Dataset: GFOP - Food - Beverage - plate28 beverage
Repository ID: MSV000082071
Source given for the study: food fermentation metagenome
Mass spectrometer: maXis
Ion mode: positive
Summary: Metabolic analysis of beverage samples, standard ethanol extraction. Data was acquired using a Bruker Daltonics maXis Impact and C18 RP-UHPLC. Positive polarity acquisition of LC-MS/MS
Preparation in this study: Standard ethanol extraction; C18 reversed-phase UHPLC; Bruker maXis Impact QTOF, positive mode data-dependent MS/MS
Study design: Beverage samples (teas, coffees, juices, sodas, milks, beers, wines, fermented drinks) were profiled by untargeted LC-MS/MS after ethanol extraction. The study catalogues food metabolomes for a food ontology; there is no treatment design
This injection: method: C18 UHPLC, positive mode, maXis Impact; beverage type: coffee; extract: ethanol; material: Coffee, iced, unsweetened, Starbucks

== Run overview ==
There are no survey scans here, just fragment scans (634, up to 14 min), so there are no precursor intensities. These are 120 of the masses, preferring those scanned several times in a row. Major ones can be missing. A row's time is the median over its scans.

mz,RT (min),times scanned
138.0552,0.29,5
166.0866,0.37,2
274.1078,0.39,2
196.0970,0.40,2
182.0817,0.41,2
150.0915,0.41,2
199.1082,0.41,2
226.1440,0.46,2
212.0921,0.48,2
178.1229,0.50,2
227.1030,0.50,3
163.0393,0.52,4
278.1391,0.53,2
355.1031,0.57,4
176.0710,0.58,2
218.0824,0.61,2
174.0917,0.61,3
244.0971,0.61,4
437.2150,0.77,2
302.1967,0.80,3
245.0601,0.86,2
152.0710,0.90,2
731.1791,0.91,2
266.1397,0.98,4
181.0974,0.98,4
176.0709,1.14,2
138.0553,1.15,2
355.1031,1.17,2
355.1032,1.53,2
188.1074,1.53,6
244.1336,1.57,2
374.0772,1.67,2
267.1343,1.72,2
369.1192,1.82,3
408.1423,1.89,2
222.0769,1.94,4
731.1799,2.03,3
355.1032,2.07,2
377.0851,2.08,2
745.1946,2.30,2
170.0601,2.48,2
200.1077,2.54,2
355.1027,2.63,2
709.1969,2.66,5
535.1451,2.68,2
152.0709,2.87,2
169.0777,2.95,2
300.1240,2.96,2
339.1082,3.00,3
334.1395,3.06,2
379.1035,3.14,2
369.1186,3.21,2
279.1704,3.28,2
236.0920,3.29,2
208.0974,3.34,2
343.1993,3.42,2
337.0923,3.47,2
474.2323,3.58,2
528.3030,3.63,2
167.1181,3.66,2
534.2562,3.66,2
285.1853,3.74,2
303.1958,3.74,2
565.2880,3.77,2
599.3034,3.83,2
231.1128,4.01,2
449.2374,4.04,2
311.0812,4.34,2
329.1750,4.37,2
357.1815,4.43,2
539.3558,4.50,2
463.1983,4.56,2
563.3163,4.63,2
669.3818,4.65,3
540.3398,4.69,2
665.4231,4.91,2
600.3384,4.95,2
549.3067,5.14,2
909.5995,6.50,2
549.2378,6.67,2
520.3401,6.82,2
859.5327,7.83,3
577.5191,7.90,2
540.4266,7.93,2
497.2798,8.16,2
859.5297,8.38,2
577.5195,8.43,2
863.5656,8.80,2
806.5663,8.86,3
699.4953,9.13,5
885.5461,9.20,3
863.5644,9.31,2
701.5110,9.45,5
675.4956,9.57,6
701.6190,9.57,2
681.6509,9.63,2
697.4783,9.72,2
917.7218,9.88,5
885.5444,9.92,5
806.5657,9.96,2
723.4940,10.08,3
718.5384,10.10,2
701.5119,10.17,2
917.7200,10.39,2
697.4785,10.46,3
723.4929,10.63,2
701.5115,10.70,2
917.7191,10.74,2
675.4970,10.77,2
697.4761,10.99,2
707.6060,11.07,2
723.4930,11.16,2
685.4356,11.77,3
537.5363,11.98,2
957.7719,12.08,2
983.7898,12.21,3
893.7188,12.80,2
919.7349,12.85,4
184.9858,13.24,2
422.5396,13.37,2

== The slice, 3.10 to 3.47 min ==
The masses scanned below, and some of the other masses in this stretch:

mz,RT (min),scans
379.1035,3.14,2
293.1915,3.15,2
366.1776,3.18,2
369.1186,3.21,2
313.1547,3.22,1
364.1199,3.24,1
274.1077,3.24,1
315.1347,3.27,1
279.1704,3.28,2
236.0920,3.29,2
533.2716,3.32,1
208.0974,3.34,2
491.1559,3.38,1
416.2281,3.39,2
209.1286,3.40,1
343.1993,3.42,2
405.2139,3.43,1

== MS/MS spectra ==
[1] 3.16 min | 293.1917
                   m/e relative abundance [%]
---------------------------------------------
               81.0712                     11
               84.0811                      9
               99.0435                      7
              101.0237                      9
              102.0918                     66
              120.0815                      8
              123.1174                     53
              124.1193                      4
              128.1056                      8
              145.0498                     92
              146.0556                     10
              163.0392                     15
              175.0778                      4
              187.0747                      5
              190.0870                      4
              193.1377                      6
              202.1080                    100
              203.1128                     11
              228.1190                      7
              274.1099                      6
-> Small ions: 123.1174 C9H15+, 102.0918 C5H12NO+, 84.0811 C5H10N+.

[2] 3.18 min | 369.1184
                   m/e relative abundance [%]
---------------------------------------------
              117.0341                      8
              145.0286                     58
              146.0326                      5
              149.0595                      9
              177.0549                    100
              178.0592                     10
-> [M+H]+ of C17H20O9: 3-O-Feruloylquinic acid, COc1cc(C=CC(=O)OC2CC(O)(C(=O)O)CC(O)C2O)ccc1O, or an isomer much like it. Estimated probability 0.95. Class: Organooxygen compounds.
Structure candidates for C17H20O9 [M+H]+, most likely first: 3-O-Feruloylquinic acid, COc1cc(C=CC(=O)OC2CC(O)(C(=O)O)CC(O)C2O)ccc1O, p=0.34; COc1ccc(C=CC(=O)OC2CC(O)(C(=O)O)CC(O)C2O)cc1O, p=0.08; 4-Feruloylquinic acid, COc1cc(C=CC(=O)OC2C(O)CC(O)(C(=O)O)CC2O)ccc1O, p=0.04; something else, p=0.54
Fragment ions: m/z 177.0549 C10H9O3+; m/z 149.0595 C9H9O2+; m/z 145.0286 C9H5O2+; m/z 117.0341 C8H5O+

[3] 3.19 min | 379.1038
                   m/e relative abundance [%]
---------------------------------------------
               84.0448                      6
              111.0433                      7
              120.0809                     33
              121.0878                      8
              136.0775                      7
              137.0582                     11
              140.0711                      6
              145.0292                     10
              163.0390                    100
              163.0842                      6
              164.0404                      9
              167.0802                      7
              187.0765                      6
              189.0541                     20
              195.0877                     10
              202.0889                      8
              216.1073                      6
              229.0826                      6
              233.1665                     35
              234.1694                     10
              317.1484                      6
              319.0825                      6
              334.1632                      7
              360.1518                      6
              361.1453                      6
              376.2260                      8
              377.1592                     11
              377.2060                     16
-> Small ions: 140.0711 C7H10NO2+, 120.0809 C8H10N+, 84.0448 C4H6NO+.

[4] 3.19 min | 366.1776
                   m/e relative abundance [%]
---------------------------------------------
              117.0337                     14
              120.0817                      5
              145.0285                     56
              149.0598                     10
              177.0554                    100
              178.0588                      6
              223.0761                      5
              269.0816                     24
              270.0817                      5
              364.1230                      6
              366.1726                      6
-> Unknown.

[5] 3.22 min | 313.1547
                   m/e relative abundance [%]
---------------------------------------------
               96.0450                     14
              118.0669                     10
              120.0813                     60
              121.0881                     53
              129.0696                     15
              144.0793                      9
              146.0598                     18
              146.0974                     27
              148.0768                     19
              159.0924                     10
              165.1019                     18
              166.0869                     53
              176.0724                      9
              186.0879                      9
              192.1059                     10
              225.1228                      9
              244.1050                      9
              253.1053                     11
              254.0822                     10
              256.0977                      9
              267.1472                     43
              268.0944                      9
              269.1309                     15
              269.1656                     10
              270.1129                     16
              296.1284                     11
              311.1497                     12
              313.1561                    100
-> Likely formula C18H20N2O3 ([M+H]+, ion C18H21N2O3+). Estimated probability 0.85.
Structure candidates for C18H20N2O3 [M+H]+, most likely first: Phe-Phe, NC(Cc1ccccc1)C(=O)NC(Cc1ccccc1)C(=O)O, p=0.24; something else, p=0.76
Fragment ions: m/z 313.1561 C18H21N2O3+ precursor; m/z 296.1284 C18H18NO3+ (NH3 lost); m/z 270.1129 C16H16NO3+ (C2H5N lost); m/z 269.1656 C17H21N2O+ (CO2 lost); m/z 256.0977 C15H14NO3+ (C3H7N lost); m/z 254.0822 C15H12NO3+ (C3H9N lost); m/z 225.1228 C11H17N2O3+ (C7H4 lost); m/z 166.0869 C9H12NO2+; m/z 165.1019 C9H13N2O+; m/z 159.0924 C10H11N2+; m/z 148.0768 C9H10NO+; m/z 146.0974 C10H12N+; m/z 146.0598 C9H8NO+; m/z 129.0696 C10H9+; m/z 121.0881 C8H11N+•; m/z 120.0813 C8H10N+; m/z 96.0450 C5H6NO+

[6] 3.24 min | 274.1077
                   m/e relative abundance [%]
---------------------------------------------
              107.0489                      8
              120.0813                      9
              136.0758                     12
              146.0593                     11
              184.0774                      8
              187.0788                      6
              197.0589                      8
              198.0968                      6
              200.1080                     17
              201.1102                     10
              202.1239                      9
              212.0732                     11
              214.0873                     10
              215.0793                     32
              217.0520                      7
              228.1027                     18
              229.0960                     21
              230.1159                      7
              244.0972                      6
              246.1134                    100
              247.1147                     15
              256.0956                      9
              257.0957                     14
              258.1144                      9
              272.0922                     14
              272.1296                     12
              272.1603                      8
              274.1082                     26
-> Likely formula C15H15NO4 ([M+H]+, ion C15H16NO4+). Estimated probability 0.84.
Fragment ions: m/z 274.1082 C15H16NO4+ precursor; m/z 246.1134 C14H16NO3+ (CO lost); m/z 244.0972 C14H14NO3+ (CH2O lost); m/z 228.1027 C14H14NO2+ (CH2O2 lost); m/z 214.0873 C13H12NO2+ (C2H4O2 lost); m/z 202.1239 C13H16NO+ (C2O3 lost); m/z 200.1080 C13H14NO+ (C2H2O3 lost); m/z 146.0593 C9H8NO+; m/z 136.0758 C8H10NO+; m/z 120.0813 C8H10N+; m/z 107.0489 C7H7O+

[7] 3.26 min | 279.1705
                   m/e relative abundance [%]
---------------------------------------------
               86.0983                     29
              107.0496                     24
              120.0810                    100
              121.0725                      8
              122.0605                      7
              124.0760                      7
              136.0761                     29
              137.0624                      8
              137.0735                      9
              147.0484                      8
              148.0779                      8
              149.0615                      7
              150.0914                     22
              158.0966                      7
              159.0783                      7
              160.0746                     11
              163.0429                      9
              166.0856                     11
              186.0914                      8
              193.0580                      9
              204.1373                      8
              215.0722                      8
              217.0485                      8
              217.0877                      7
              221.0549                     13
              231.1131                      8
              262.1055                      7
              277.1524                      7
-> Likely formula C15H22N2O3 ([M+H]+, ion C15H23N2O3+). Estimated probability 0.70. Class: Carboxylic acids and derivatives.
Fragment ions: m/z 231.1131 C13H15N2O2+; m/z 186.0914 C12H12NO+; m/z 166.0856 C9H12NO2+; m/z 158.0966 C11H12N+; m/z 150.0914 C9H12NO+; m/z 136.0761 C8H10NO+; m/z 124.0760 C7H10NO+; m/z 122.0605 C7H8NO+; m/z 120.0810 C8H10N+; m/z 107.0496 C7H7O+

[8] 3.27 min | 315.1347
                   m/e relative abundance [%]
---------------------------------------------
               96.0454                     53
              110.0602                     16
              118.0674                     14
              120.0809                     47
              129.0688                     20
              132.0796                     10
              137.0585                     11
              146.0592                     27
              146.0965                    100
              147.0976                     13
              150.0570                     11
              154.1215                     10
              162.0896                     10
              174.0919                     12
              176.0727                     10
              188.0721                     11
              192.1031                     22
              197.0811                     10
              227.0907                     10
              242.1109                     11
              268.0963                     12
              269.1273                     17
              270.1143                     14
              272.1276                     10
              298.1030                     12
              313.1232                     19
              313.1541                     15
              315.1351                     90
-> Likely formula C17H18N2O4 ([M+H]+, ion C17H19N2O4+). Estimated probability 0.90.
Fragment ions: m/z 315.1351 C17H19N2O4+ precursor; m/z 272.1276 C16H18NO3+ (HNCO lost); m/z 268.0963 C16H14NO3+ (CH5NO lost); m/z 197.0811 C10H13O4+; m/z 192.1031 C11H14NO2+; m/z 174.0919 C11H12NO+; m/z 146.0965 C10H12N+; m/z 120.0809 C8H10N+; m/z 110.0602 C6H8NO+; m/z 96.0454 C5H6NO+

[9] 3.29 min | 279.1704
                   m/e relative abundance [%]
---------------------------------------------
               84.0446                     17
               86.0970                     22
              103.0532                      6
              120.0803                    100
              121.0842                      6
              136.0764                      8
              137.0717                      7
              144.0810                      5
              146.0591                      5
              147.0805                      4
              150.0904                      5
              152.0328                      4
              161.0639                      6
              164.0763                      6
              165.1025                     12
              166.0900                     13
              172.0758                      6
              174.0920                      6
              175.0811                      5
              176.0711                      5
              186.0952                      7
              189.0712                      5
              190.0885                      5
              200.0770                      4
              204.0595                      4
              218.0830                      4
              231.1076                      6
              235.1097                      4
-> Tentatively H-Leu-Phe-OH, CC(C)CC(N)C(=O)NC(Cc1ccccc1)C(=O)O or a related isomer (C15H22N2O3, [M+H]+). Estimated probability 0.58. Class: Carboxylic acids and derivatives.
Fragment ions: m/z 176.0711 C10H10NO2+; m/z 174.0920 C11H12NO+; m/z 165.1025 C9H13N2O+; m/z 147.0805 C10H11O+; m/z 144.0810 C10H10N+; m/z 137.0717 C7H9N2O+; m/z 136.0764 C8H10NO+; m/z 120.0803 C8H10N+; m/z 86.0970 C5H12N+; m/z 84.0446 C4H6NO+

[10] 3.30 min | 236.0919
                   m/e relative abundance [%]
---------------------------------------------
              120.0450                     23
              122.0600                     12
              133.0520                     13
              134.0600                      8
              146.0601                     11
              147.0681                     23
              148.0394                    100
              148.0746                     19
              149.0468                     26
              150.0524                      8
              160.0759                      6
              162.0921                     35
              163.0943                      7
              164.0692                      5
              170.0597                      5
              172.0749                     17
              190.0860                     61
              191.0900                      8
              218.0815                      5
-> Likely formula C12H13NO4 ([M+H]+, ion C12H14NO4+). Estimated probability 0.97.
Fragment ions: m/z 218.0815 C12H12NO3+ (H2O lost); m/z 190.0860 C11H12NO2+ (CH2O2 lost); m/z 170.0597 C11H8NO+; m/z 162.0921 C10H12NO+ (C2H2O3 lost); m/z 160.0759 C10H10NO+ (C2H4O3 lost); m/z 149.0468 C8H7NO2+•; m/z 148.0394 C8H6NO2+ (C4H8O2 lost); m/z 147.0681 C9H9NO+•; m/z 146.0601 C9H8NO+ (C3H6O3 lost); m/z 134.0600 C8H8NO+; m/z 133.0520 C8H7NO+•; m/z 122.0600 C7H8NO+; m/z 120.0450 C7H6NO+

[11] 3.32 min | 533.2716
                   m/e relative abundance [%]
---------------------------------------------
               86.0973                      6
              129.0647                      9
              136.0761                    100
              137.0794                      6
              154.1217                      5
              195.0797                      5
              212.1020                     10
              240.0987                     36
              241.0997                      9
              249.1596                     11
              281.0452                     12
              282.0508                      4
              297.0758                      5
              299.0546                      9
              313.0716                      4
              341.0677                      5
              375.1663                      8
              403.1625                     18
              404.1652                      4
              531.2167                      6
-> Likely formula C25H36N6O7 ([M+H]+, ion C25H37N6O7+). Estimated probability 0.94.
Fragment ions: m/z 403.1625 C19H23N4O6+; m/z 375.1663 C18H23N4O5+; m/z 313.0716 C17H13O6+; m/z 299.0546 C16H11O6+; m/z 297.0758 C17H13O5+; m/z 249.1596 C14H21N2O2+; m/z 240.0987 C10H14N3O4+; m/z 212.1020 C7H12N6O2+•; m/z 136.0761 C8H10NO+; m/z 86.0973 C5H12N+

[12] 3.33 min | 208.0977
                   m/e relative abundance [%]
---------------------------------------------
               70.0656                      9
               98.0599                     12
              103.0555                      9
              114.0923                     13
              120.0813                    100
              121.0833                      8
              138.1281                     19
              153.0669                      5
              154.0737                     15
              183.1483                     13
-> Likely N-acetylphenylalanine, CC(=O)NC(Cc1ccccc1)C(=O)O (C11H13NO3, [M+H]+). Estimated probability 0.71.
Structure candidates for C11H13NO3 [M+H]+, most likely first: N-acetylphenylalanine, CC(=O)NC(Cc1ccccc1)C(=O)O, p=0.71; something else, p=0.29
Fragment ions: m/z 120.0813 C8H10N+ phenylalanine immonium; m/z 98.0599 C5H8NO+; m/z 70.0656 C4H8N+

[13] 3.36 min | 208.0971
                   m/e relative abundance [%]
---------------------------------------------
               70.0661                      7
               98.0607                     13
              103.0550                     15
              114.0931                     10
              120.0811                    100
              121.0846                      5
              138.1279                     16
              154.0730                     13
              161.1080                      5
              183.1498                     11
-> Likely N-acetylphenylalanine, CC(=O)NC(Cc1ccccc1)C(=O)O (C11H13NO3, [M+H]+). Estimated probability 0.72. Class: Carboxylic acids and derivatives.
Structure candidates for C11H13NO3 [M+H]+, most likely first: N-acetylphenylalanine, CC(=O)NC(Cc1ccccc1)C(=O)O, p=0.72; something else, p=0.28
Fragment ions: m/z 120.0811 C8H10N+ phenylalanine immonium; m/z 103.0550 C8H7+; m/z 98.0607 C5H8NO+; m/z 70.0661 C4H8N+

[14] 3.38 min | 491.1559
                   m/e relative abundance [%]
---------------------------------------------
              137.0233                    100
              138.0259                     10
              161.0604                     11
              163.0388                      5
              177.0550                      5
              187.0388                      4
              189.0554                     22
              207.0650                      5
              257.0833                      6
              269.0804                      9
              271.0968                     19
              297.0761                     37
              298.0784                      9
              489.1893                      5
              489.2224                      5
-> Best ion formula, uncertain: C24H27O11+. Estimated probability 0.75.
Fragment ions: m/z 297.0761 C17H13O5+; m/z 271.0968 C16H15O4+; m/z 269.0804 C16H13O4+; m/z 207.0650 C11H11O4+; m/z 189.0554 C11H9O3+; m/z 187.0388 C11H7O3+; m/z 177.0550 C10H9O3+; m/z 163.0388 C9H7O3+; m/z 161.0604 C10H9O2+; m/z 137.0233 C7H5O3+

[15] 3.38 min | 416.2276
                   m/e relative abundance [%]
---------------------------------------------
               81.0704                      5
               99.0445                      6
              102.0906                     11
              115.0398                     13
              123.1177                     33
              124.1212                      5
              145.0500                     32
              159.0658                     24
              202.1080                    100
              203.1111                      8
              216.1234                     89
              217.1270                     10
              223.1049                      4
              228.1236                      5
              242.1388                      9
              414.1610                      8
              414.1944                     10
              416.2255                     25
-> Likely formula C20H33NO8 ([M+H]+, ion C20H34NO8+). Estimated probability 0.93.
Fragment ions: m/z 416.2255 C20H34NO8+ precursor; m/z 242.1388 C12H20NO4+; m/z 228.1236 C11H18NO4+; m/z 216.1234 C10H18NO4+; m/z 202.1080 C9H16NO4+; m/z 159.0658 C7H11O4+; m/z 145.0500 C6H9O4+; m/z 123.1177 C9H15+; m/z 115.0398 C5H7O3+; m/z 102.0906 C5H12NO+; m/z 99.0445 C5H7O2+; m/z 81.0704 C6H9+

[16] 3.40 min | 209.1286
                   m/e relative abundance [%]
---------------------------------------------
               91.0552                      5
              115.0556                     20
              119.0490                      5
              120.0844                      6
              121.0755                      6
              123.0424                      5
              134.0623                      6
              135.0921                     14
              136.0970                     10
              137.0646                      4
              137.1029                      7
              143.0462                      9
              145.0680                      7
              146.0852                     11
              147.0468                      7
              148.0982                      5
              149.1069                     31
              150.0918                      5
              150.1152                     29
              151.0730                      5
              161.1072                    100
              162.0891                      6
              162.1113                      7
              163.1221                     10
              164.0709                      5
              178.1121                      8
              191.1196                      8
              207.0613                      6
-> Best ion formula, uncertain: C11H17N2O2+. The call may need more than this one scan. Estimated probability 0.83.
Fragment ions: m/z 164.0709 C9H10NO2+ (C2H7N lost); m/z 161.1072 C10H13N2+ (CH4O2 lost); m/z 150.1152 C9H14N2+•; m/z 150.0918 C9H12NO+ (C2H5NO lost); m/z 149.1069 C9H13N2+ (C2H4O2 lost); m/z 135.0921 C8H11N2+ (C3H6O2 lost); m/z 121.0755 C7H9N2+ (C4H8O2 lost); m/z 119.0490 C8H7O+ (C3H10N2O lost); m/z 91.0552 C7H7+

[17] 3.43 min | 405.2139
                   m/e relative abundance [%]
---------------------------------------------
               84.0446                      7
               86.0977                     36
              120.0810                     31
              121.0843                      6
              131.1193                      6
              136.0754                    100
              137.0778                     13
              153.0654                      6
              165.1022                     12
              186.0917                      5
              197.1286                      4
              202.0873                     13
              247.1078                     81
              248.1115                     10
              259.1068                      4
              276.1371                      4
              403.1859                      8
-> Likely formula C20H28N4O5 ([M+H]+, ion C20H29N4O5+). Estimated probability 0.94.
Fragment ions: m/z 247.1078 C13H15N2O3+; m/z 202.0873 C12H12NO2+; m/z 197.1286 C10H17N2O2+; m/z 186.0917 C12H12NO+; m/z 165.1022 C9H13N2O+; m/z 153.0654 C7H9N2O2+; m/z 136.0754 C8H10NO+; m/z 120.0810 C8H10N+; m/z 84.0446 C4H6NO+

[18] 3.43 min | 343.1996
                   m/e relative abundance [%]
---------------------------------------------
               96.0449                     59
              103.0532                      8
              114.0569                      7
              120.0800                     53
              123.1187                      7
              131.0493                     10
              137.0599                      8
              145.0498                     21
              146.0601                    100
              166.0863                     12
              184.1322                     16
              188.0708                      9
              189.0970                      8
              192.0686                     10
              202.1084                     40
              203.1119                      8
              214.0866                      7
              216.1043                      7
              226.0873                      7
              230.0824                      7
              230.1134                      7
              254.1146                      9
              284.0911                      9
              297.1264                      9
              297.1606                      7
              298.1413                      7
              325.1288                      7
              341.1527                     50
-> Small ions: 96.0449 C5H6NO+.

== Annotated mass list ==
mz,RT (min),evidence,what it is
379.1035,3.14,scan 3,unassigned
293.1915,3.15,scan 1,unassigned
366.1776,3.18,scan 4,unassigned
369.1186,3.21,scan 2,"3-O-Feruloylquinic acid or an isomer, C17H20O9 [M+H]+"
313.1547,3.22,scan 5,probably C18H20N2O3 [M+H]+
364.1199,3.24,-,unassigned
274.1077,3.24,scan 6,probably C15H15NO4 [M+H]+
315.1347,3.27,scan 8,probably C17H18N2O4 [M+H]+
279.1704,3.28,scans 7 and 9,"tentatively H-Leu-Phe-OH or an isomer, C15H22N2O3 [M+H]+"
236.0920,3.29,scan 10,probably C12H13NO4 [M+H]+
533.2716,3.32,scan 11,probably C25H36N6O7 [M+H]+
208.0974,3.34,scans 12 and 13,"likely N-acetylphenylalanine, C11H13NO3 [M+H]+"
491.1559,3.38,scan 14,tentatively C24H27O11+
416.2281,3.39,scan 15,probably C20H33NO8 [M+H]+
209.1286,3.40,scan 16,tentatively C11H17N2O2+
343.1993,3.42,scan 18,unassigned
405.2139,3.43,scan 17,probably C20H28N4O5 [M+H]+